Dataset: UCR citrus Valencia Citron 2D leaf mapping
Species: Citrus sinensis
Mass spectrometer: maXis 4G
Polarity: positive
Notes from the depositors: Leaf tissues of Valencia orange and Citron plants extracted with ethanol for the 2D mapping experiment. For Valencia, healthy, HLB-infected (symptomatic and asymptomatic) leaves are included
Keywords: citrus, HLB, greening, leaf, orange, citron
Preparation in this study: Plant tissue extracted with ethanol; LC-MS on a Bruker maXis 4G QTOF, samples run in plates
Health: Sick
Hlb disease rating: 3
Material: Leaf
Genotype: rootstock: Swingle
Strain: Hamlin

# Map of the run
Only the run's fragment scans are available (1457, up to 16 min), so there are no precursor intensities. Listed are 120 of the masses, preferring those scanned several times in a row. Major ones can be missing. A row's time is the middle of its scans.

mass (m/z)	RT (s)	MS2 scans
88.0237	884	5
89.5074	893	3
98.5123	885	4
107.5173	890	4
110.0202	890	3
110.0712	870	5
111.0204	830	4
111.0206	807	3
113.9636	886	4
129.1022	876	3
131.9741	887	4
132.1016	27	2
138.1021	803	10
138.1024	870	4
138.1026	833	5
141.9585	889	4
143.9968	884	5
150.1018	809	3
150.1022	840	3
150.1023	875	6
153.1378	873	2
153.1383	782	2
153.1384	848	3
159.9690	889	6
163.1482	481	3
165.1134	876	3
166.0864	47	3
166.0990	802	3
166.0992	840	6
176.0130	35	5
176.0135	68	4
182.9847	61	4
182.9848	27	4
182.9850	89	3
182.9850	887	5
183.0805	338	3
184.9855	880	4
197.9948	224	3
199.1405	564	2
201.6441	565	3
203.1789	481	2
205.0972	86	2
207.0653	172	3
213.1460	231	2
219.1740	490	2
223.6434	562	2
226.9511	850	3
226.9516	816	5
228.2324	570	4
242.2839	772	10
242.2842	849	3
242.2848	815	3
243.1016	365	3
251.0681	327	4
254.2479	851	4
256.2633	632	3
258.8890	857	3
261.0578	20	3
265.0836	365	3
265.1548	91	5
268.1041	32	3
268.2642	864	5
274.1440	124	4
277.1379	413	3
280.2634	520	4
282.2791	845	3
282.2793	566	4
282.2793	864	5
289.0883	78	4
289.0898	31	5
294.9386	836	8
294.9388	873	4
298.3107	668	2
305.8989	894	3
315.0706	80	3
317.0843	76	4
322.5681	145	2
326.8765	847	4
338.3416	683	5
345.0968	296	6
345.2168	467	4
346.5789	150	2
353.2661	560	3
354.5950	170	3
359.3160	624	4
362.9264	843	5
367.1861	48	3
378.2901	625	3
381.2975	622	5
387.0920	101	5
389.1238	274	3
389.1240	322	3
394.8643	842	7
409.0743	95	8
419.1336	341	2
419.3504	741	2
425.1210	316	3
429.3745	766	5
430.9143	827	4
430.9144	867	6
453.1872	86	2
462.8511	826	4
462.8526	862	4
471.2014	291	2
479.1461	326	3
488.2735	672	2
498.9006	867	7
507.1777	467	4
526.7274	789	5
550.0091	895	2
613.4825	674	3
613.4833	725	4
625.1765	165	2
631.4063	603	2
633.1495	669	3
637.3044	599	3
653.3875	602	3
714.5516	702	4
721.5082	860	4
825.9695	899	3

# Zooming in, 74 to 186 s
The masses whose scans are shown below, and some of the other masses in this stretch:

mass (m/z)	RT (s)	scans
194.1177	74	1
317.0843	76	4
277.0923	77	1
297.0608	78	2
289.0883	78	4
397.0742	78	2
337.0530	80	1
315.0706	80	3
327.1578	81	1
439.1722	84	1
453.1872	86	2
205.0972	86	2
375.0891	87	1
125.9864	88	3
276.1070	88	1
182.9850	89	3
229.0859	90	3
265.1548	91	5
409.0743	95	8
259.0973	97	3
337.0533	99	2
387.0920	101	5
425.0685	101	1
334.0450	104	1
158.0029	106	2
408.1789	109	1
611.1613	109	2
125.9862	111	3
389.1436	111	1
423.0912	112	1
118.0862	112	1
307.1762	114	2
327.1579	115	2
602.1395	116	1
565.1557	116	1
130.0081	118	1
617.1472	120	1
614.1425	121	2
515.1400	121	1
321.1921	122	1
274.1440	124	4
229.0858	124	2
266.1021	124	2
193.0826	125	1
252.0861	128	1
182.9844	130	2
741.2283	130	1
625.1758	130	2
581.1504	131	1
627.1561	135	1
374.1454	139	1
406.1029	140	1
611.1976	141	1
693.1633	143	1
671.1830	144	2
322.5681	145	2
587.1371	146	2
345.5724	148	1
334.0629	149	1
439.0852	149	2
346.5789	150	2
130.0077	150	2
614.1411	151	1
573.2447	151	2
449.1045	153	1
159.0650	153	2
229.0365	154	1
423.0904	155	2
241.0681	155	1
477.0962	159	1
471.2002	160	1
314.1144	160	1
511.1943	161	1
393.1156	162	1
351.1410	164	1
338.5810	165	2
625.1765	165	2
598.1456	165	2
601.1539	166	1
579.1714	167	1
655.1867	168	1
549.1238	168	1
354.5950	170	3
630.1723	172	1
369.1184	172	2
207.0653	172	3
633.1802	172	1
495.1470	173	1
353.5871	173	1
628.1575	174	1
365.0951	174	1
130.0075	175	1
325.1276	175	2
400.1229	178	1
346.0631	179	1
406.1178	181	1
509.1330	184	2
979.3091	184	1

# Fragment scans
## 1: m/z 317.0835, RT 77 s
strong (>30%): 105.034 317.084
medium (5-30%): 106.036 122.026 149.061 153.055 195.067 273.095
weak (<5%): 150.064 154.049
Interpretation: Tentative composition C11H18NaO9+. This ion alone may not settle the call. Confidence 0.80.
Assigned peaks: 105.034: C7H5O+ | 149.061: C9H9O2+ | 153.055: C8H9O3+ | 273.095: C10H18NaO7+ | 317.084: precursor

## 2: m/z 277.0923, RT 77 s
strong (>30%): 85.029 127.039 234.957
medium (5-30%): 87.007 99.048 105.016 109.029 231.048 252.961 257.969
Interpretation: Tentative composition C11H17O8+. Confidence 0.65.
Assigned peaks: 85.029: C4H5O2+ | 87.007: C3H3O3+ | 109.029: C6H5O2+ | 127.039: C6H7O3+ | 231.048: C9H11O7+

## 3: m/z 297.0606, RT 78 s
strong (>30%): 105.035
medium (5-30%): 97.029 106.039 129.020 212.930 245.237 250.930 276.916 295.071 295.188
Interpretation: C13H13O8+; most likely C13H12O8 as [M+H]+. No structure assigned. This scan alone may not settle the call. Confidence 0.72.
Candidates for C13H12O8 [M+H]+, with the chance of each: 2-(2-benzoyloxy-2-oxoethyl)-2-hydroxybutanedioic acid, O=C(O)CC(O)(CC(=O)OC(=O)c1ccccc1)C(=O)O 0.08 | 2-benzoyloxypropane-1,2,3-tricarboxylic acid, O=C(O)CC(CC(=O)O)(OC(=O)c1ccccc1)C(=O)O 0.05 | none of these 0.87
Assigned peaks: 97.029: C5H5O2+ | 105.035: C7H5O+

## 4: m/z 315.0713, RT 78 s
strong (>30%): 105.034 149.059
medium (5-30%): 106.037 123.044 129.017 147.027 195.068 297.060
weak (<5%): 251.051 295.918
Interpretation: Tentatively 2-benzoyloxy-3,4,5-trihydroxyhexanedioic acid, O=C(OC(C(=O)O)C(O)C(O)C(O)C(=O)O)c1ccccc1 (C13H14O9, [M+H]+). Confidence 0.61.
Candidates for C13H14O9 [M+H]+, with the chance of each: 2-benzoyloxy-3,4,5-trihydroxyhexanedioic acid, O=C(OC(C(=O)O)C(O)C(O)C(O)C(=O)O)c1ccccc1 0.61 | none of these 0.39
Assigned peaks: 105.034: C7H5O+ | 123.044: C7H7O2+ | 129.017: C5H5O4+ | 147.027: C5H7O5+ | 149.059: C9H9O2+ | 297.060: C13H13O8+

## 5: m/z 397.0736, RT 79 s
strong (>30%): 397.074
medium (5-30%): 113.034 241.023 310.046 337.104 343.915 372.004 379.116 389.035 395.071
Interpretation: Tentative composition C15H18NaO11+. This scan alone may not settle the call.

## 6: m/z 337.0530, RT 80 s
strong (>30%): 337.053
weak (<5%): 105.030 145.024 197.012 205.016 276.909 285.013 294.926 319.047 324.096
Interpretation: Appears at about the same time as scan 4, and the two masses fit one molecule, C13H14O9, as [M+H]+ there and [M+Na]+ here. The ion is then C13H14NaO9+.

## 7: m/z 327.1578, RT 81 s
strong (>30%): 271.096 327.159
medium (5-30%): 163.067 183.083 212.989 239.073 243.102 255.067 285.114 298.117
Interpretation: Tentative composition C20H23O4+. This scan alone may not settle the call.

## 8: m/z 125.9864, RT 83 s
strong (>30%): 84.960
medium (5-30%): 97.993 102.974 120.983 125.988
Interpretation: Likely inorganic or metal-containing ion. Confidence 0.80.

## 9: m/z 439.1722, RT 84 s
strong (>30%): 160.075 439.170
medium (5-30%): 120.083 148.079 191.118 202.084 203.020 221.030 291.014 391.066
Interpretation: The ion is C20H27N2O9+. This scan alone may not settle the call.

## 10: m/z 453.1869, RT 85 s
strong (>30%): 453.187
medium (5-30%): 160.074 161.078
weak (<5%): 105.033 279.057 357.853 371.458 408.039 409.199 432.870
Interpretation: C21H29N2O9+; most likely C21H28N2O9 as [M+H]+. No structure assigned. This scan alone may not settle the call. Confidence 0.90.
Candidates for C21H28N2O9 [M+H]+, with the chance of each: CN(C)CCc1c[nH]c2ccc(OC3OC(COC(=O)CC(=O)O)C(O)C(O)C3O)cc12 (in silico) 0.10 | CN(C)CCc1c[nH]c2cccc(OC3OC(COC(=O)CC(=O)O)C(O)C(O)C3O)c12 (in silico) 0.05 | none of these 0.85
Assigned peaks: 105.033: C7H5O+ | 160.074: C10H10NO+ | 409.199: C20H29N2O7+ | 453.187: precursor

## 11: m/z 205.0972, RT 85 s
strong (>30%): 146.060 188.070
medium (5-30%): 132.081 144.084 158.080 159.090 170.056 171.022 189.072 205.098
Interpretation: [M+H]+ of C11H12N2O2, probably Tryptophan, NC(Cc1c[nH]c2ccccc12)C(=O)O. This scan alone may not settle the call. Confidence 0.87.
Candidates for C11H12N2O2 [M+H]+, with the chance of each: Tryptophan, NC(Cc1c[nH]c2ccccc12)C(=O)O 0.87 | none of these 0.13
Assigned peaks: 132.081: C9H10N+ from *Cc1c[nH]c2ccccc12 | 146.060: C9H8NO+ | 159.090: C10H11N2+ tryptophan immonium | 188.070: C11H10NO2+ | 205.098: precursor

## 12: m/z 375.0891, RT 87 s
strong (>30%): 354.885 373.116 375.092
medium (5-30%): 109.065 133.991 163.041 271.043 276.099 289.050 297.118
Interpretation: Tentative composition C13H20NaO11+. This scan alone may not settle the call. Much of the strong signal is not assigned to this ion.

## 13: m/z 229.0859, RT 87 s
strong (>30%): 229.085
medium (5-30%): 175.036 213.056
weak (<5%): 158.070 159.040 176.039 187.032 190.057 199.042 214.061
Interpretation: Tentative composition C14H13O3+.

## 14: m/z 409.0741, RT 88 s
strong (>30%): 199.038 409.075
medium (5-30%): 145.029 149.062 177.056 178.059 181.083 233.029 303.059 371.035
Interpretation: Tentative composition C16H18NaO11+. Confidence 0.80.
Candidates for C16H18O11 [M+Na]+, with the chance of each: O-Feruloylgalactaric acid, COc1cc(C=CC(=O)OC(C(=O)O)C(O)C(O)C(O)C(=O)O)ccc1O 0.20 | none of these 0.80
Assigned peaks: 145.029: C9H5O2+ | 177.056: C10H9O3+ | 181.083: C8H14NaO3+ | 233.029: C8H9O8+

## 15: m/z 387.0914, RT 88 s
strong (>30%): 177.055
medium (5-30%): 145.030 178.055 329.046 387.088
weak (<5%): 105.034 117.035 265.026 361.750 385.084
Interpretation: C16H19O11+; most likely C16H18O11 as [M+H]+. No structure assigned. This scan alone may not settle the call. Confidence 0.91.
Assigned peaks: 105.034: C7H5O+ | 177.055: C10H9O3+

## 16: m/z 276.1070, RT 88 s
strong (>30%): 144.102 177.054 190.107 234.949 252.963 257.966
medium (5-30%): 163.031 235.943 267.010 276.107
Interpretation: Tentative composition C11H18NO7+. This scan alone may not settle the call. Much of the strong signal is not assigned to this ion.

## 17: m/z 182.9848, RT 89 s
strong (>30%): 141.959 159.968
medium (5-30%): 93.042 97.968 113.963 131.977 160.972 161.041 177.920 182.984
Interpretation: Likely inorganic or metal-containing ion. Confidence 0.80.

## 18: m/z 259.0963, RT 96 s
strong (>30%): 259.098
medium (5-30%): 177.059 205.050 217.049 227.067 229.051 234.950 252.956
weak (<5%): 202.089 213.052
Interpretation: Tentative composition C15H15O4+.

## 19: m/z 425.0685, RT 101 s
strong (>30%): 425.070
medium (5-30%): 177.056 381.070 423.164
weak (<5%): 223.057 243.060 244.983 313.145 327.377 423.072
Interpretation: Tentative composition C16H18NaO12+. This ion alone may not settle the call.

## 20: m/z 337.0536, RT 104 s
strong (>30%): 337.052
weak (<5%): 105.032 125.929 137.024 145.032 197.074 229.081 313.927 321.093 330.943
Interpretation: The ion is C13H14NaO9+. This ion alone may not settle the call.

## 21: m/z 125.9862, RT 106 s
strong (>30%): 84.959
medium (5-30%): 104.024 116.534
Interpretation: Likely inorganic or metal-containing ion. Confidence 0.80.

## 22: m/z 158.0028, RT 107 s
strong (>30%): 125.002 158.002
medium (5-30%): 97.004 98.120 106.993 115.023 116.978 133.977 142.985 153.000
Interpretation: Likely inorganic or metal-containing ion. This scan alone may not settle the call. Confidence 0.77.

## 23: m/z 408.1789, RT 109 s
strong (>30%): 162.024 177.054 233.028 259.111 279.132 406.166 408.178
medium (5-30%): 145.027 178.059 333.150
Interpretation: Tentatively CCCC(CCO)SCC(NC(=O)CCC(N)C(=O)O)C(=O)NCC(=O)O or a related isomer (C16H29N3O7S, [M+H]+). Confidence 0.51.
Candidates for C16H29N3O7S [M+H]+, with the chance of each: CCCC(CCO)SCC(NC(=O)CCC(N)C(=O)O)C(=O)NCC(=O)O 0.22 | none of these 0.78
Assigned peaks: 145.027: C9H5O2+ | 177.054: C10H9O3+ | 259.111: C11H19N2O3S+ | 279.132: C14H19N2O4+ | 333.150: C14H25N2O5S+ | 408.178: precursor

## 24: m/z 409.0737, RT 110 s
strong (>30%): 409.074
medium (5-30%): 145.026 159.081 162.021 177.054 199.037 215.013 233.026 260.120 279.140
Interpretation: Likely O-Feruloylgalactaric acid, COc1cc(C=CC(=O)OC(C(=O)O)C(O)C(O)C(O)C(=O)O)ccc1O or a close isomer (C16H18O11, [M+Na]+). This scan alone may not settle the call. Confidence 0.85.
Candidates for C16H18O11 [M+Na]+, with the chance of each: O-Feruloylgalactaric acid, COc1cc(C=CC(=O)OC(C(=O)O)C(O)C(O)C(O)C(=O)O)ccc1O 0.47 | none of these 0.53
Assigned peaks: 145.026: C7H6NaO2+ | 159.081: C11H11O+ | 177.054: C10H9O3+ | 233.026: C6H10NaO8+ | 409.074: precursor

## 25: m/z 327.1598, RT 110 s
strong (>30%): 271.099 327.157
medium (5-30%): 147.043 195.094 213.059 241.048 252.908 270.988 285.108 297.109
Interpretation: Tentative composition C20H23O4+.

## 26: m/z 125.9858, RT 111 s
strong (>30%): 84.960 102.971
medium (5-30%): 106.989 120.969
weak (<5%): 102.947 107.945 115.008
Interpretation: Likely calcium adduct ion: CaC3H4NO2+. This scan alone may not settle the call. Confidence 0.85.

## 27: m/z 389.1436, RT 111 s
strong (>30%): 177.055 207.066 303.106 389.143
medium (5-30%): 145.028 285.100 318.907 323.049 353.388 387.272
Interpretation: C15H26NaO10+; most likely C15H26O10 as [M+Na]+. No structure assigned. This scan alone may not settle the call. Confidence 0.72.
Assigned peaks: 145.028: C9H5O2+ | 177.055: C10H9O3+ | 207.066: C11H11O4+ | 389.143: precursor

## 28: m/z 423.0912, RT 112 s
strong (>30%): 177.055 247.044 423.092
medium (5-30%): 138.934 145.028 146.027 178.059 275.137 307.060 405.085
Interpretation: Tentative composition C17H20NaO11+. This scan alone may not settle the call. Confidence 0.77.
Candidates for C17H20O11 [M+Na]+, with the chance of each: COc1cc(C=CC(=O)OC(C(=O)O)C(O)C(OC)C(O)C(=O)O)ccc1O 0.15 | none of these 0.85
Assigned peaks: 145.028: C9H5O2+ | 177.055: C10H9O3+ | 423.092: precursor

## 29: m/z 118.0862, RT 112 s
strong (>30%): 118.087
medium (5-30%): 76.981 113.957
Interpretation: Tentative composition C5H12NO2+. This scan alone may not settle the call.

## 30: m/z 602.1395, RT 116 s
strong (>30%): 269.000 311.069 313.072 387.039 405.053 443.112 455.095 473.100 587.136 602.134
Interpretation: Losses from the precursor: C5H7NO3 to 473.100. No confident formula. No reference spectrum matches.

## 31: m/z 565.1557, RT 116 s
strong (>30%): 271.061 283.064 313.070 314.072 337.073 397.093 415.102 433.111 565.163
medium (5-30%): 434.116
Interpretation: C26H28O14, [M+H]+: Isovitexin 2''-O-arabinoside or an isomer (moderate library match). O=c1cc(-c2ccc(O)cc2)oc2cc(O)c(C3OC(CO)C(O)C(O)C3OC3OCC(O)C(O)C3O)c(O)c12 Ambiguous: O=c1c(-c2ccc(O)cc2)coc2c(C3OC(CO)C(O)C(OC4OCC(O)C(O)C4O)C3O)c(O)cc(O)c12 fits too.
Assigned peaks: 271.061: C15H11O5+ | 283.064: C9H15O10+ | 313.070: C17H13O6+ | 397.093: C21H17O8+ | 415.102: C21H19O9+ | 433.111: C21H21O10+

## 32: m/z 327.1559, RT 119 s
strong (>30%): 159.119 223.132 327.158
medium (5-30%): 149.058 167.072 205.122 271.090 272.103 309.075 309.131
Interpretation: Tentative composition C20H23O4+. This scan alone may not settle the call.

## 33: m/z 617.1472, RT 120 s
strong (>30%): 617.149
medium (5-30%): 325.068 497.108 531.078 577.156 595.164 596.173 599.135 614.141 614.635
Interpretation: Tentatively Vicenin 2, O=c1cc(-c2ccc(O)cc2)oc2c(C3OC(CO)C(O)C(O)C3O)c(O)c(C3OC(CO)C(O)C(O)C3O)c(O)c12 (C27H30O15, [M+Na]+). This scan alone may not settle the call. Confidence 0.52.
Candidates for C27H30O15 [M+Na]+, with the chance of each: Vicenin 2, O=c1cc(-c2ccc(O)cc2)oc2c(C3OC(CO)C(O)C(O)C3O)c(O)c(C3OC(CO)C(O)C(O)C3O)c(O)c12 0.52 | none of these 0.48
Assigned peaks: 599.135: C27H28NaO14+ | 617.149: precursor

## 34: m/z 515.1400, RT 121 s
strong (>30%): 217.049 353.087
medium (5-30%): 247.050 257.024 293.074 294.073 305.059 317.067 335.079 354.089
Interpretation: The ion is C22H27O14+. This scan alone may not settle the call. Confidence 0.91.
Assigned peaks: 217.049: C12H9O4+ | 317.067: C16H13O7+ | 335.079: C9H19O13+ | 353.087: C16H17O9+

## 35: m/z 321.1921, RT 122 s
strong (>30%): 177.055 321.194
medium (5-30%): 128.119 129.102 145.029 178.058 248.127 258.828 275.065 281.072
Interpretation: C16H25N4O3+; most likely C16H24N4O3 as [M+H]+. No structure assigned. Confidence 0.90.
Candidates for C16H24N4O3 [M+H]+, with the chance of each: CN=C(N)NCCCCNC(=O)C=Cc1ccc(O)c(OC)c1 (in silico) 0.20 | none of these 0.80
Assigned peaks: 128.119: C6H14N3+ | 129.102: C6H13N2O+ | 145.029: C9H5O2+ | 177.055: C10H9O3+ | 248.127: C14H18NO3+ | 321.194: precursor

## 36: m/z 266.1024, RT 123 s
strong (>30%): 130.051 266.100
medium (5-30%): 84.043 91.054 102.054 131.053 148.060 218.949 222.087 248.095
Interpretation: The ion is C13H16NO5+. This scan alone may not settle the call.

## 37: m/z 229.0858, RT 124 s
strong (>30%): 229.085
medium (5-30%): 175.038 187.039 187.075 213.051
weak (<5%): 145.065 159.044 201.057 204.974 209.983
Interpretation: The ion is C14H13O3+.

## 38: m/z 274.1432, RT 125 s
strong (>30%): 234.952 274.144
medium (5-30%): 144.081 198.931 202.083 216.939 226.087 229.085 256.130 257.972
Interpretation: Tentative composition C16H20NO3+.

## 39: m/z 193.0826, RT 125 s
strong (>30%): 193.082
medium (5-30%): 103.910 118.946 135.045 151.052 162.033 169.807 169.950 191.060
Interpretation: Tentative composition C9H14NaO3+. This ion alone may not settle the call.

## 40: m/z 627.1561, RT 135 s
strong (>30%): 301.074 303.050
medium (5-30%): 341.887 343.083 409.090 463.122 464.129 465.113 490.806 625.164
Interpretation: The ion is C27H31O17+. Confidence 0.92.
Assigned peaks: 301.074: C9H17O11+ | 303.050: C15H11O7+ | 343.083: C18H15O7+ | 463.122: C22H23O11+

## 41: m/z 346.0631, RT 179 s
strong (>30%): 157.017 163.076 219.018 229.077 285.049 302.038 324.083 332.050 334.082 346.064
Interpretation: Formula only (level 4): ion C16H13FN3O3S+; adduct uncertain.
Assigned peaks: 285.049: C15H10FN2OS+ | 302.038: C14H9FN3O2S+ | 332.050: C15H11FN3O3S+ | 346.064: precursor

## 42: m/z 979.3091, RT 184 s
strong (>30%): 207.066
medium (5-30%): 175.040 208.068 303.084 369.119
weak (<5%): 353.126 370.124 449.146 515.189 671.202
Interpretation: C45H55O24+; most likely C45H54O24 as [M+H]+. No structure assigned. Confidence 0.95.
Assigned peaks: 207.066: C11H11O4+ | 303.084: C16H15O6+ | 369.119: C17H21O9+

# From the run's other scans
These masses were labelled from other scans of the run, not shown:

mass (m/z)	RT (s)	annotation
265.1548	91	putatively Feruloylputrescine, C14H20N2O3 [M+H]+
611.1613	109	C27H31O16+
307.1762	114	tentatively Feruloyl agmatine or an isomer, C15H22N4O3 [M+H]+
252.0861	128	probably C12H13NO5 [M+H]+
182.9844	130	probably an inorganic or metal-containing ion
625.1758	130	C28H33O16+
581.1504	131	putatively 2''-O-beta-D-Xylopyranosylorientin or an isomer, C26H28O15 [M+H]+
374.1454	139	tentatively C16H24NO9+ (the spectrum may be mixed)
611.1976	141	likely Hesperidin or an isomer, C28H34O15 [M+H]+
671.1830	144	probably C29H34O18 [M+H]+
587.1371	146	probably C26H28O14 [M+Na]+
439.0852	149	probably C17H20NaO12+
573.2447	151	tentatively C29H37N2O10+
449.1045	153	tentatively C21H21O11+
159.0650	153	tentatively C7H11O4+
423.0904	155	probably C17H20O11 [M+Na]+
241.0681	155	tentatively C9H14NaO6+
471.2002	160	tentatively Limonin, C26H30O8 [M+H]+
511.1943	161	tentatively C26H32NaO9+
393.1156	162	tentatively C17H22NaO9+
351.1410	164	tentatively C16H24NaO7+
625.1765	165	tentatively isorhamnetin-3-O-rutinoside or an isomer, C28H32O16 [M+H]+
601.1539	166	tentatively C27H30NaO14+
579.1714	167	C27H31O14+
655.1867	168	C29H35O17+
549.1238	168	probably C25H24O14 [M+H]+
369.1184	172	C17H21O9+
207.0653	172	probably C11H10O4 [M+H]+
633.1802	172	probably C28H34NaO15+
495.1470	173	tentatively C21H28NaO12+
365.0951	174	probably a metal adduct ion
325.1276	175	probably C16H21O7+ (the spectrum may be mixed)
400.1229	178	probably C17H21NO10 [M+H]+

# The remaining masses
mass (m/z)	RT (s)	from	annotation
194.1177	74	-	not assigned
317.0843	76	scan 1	tentatively C11H18NaO9+
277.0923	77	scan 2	tentatively C11H17O8+
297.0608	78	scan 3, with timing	probably [M+H-H2O]+ of the molecule that gives 315.0706 (C13H14O9)
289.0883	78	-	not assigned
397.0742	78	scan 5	tentatively C15H18NaO11+
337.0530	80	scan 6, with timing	probably [M+Na]+ of the molecule that gives 315.0706 (C13H14O9)
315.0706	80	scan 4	tentatively 2-benzoyloxy-3,4,5-trihydroxyhexanedioic acid, C13H14O9 [M+H]+
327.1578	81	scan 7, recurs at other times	tentatively C20H23O4+ (perhaps background, or a peak's tail)
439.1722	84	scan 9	probably C20H27N2O9+
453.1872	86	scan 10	probably C21H28N2O9 [M+H]+
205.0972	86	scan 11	likely Tryptophan, C11H12N2O2 [M+H]+
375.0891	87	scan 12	tentatively C13H20NaO11+ (the spectrum may be mixed)
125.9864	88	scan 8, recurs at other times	probably an inorganic or metal-containing ion (perhaps background, or a peak's tail)
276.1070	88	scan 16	tentatively C11H18NO7+ (the spectrum may be mixed)
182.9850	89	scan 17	probably an inorganic or metal-containing ion
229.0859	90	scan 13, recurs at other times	tentatively C14H13O3+ (perhaps background, or a peak's tail)
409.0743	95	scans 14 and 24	likely O-Feruloylgalactaric acid or an isomer, C16H18O11 [M+Na]+
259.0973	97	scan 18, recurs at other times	tentatively C15H15O4+ (perhaps background, or a peak's tail)
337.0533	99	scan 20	probably C13H14NaO9+
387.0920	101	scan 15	probably C16H18O11 [M+H]+
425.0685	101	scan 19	tentatively C16H18NaO12+
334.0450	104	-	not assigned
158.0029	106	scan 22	probably an inorganic or metal-containing ion
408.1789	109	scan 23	tentatively CCCC(CCO)SCC(NC(=O)CCC(N)C(=O)O)C(=O)NCC(=O)O or an isomer, C16H29N3O7S [M+H]+
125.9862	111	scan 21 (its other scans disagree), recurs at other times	probably an inorganic or metal-containing ion (perhaps background, or a peak's tail)
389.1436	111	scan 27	probably C15H26O10 [M+Na]+
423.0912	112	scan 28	tentatively C17H20NaO11+
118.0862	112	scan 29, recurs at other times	tentatively C5H12NO2+ (perhaps background, or a peak's tail)
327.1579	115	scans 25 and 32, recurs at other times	tentatively C20H23O4+ (perhaps background, or a peak's tail)
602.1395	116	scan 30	not assigned
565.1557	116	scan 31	tentatively Isovitexin 2''-O-arabinoside or an isomer, C26H28O14 [M+H]+
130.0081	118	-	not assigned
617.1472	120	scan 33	tentatively Vicenin 2, C27H30O15 [M+Na]+
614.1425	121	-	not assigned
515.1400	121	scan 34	probably C22H27O14+
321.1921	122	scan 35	probably C16H24N4O3 [M+H]+
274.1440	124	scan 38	tentatively C16H20NO3+
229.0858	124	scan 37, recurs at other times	probably C14H13O3+ (perhaps background, or a peak's tail)
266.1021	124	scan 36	probably C13H16NO5+
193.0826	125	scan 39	tentatively C9H14NaO3+
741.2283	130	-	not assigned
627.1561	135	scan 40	C27H31O17+
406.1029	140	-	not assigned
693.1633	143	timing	probably [M+Na]+ of the molecule that gives 671.1830 (C29H34O18)
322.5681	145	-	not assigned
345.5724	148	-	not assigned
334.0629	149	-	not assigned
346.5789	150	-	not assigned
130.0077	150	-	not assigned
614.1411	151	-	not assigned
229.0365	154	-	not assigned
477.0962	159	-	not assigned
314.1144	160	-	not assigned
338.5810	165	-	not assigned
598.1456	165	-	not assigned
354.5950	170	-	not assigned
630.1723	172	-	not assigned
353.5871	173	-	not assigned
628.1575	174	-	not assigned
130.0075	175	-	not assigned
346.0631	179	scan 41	C16H13FN3O3S+
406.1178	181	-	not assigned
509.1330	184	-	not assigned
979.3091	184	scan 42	probably C45H54O24 [M+H]+

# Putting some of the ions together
- At 80 s, 3 masses probably come from one molecule, tentatively 2-benzoyloxy-3,4,5-trihydroxyhexanedioic acid (C13H14O9): 315.0706 [M+H]+, 337.0530 [M+Na]+ and 297.0608 [M+H-H2O]+.
- At 144 s, 2 masses probably come from one molecule, C29H34O18: 671.1830 [M+H]+ and 693.1633 [M+Na]+.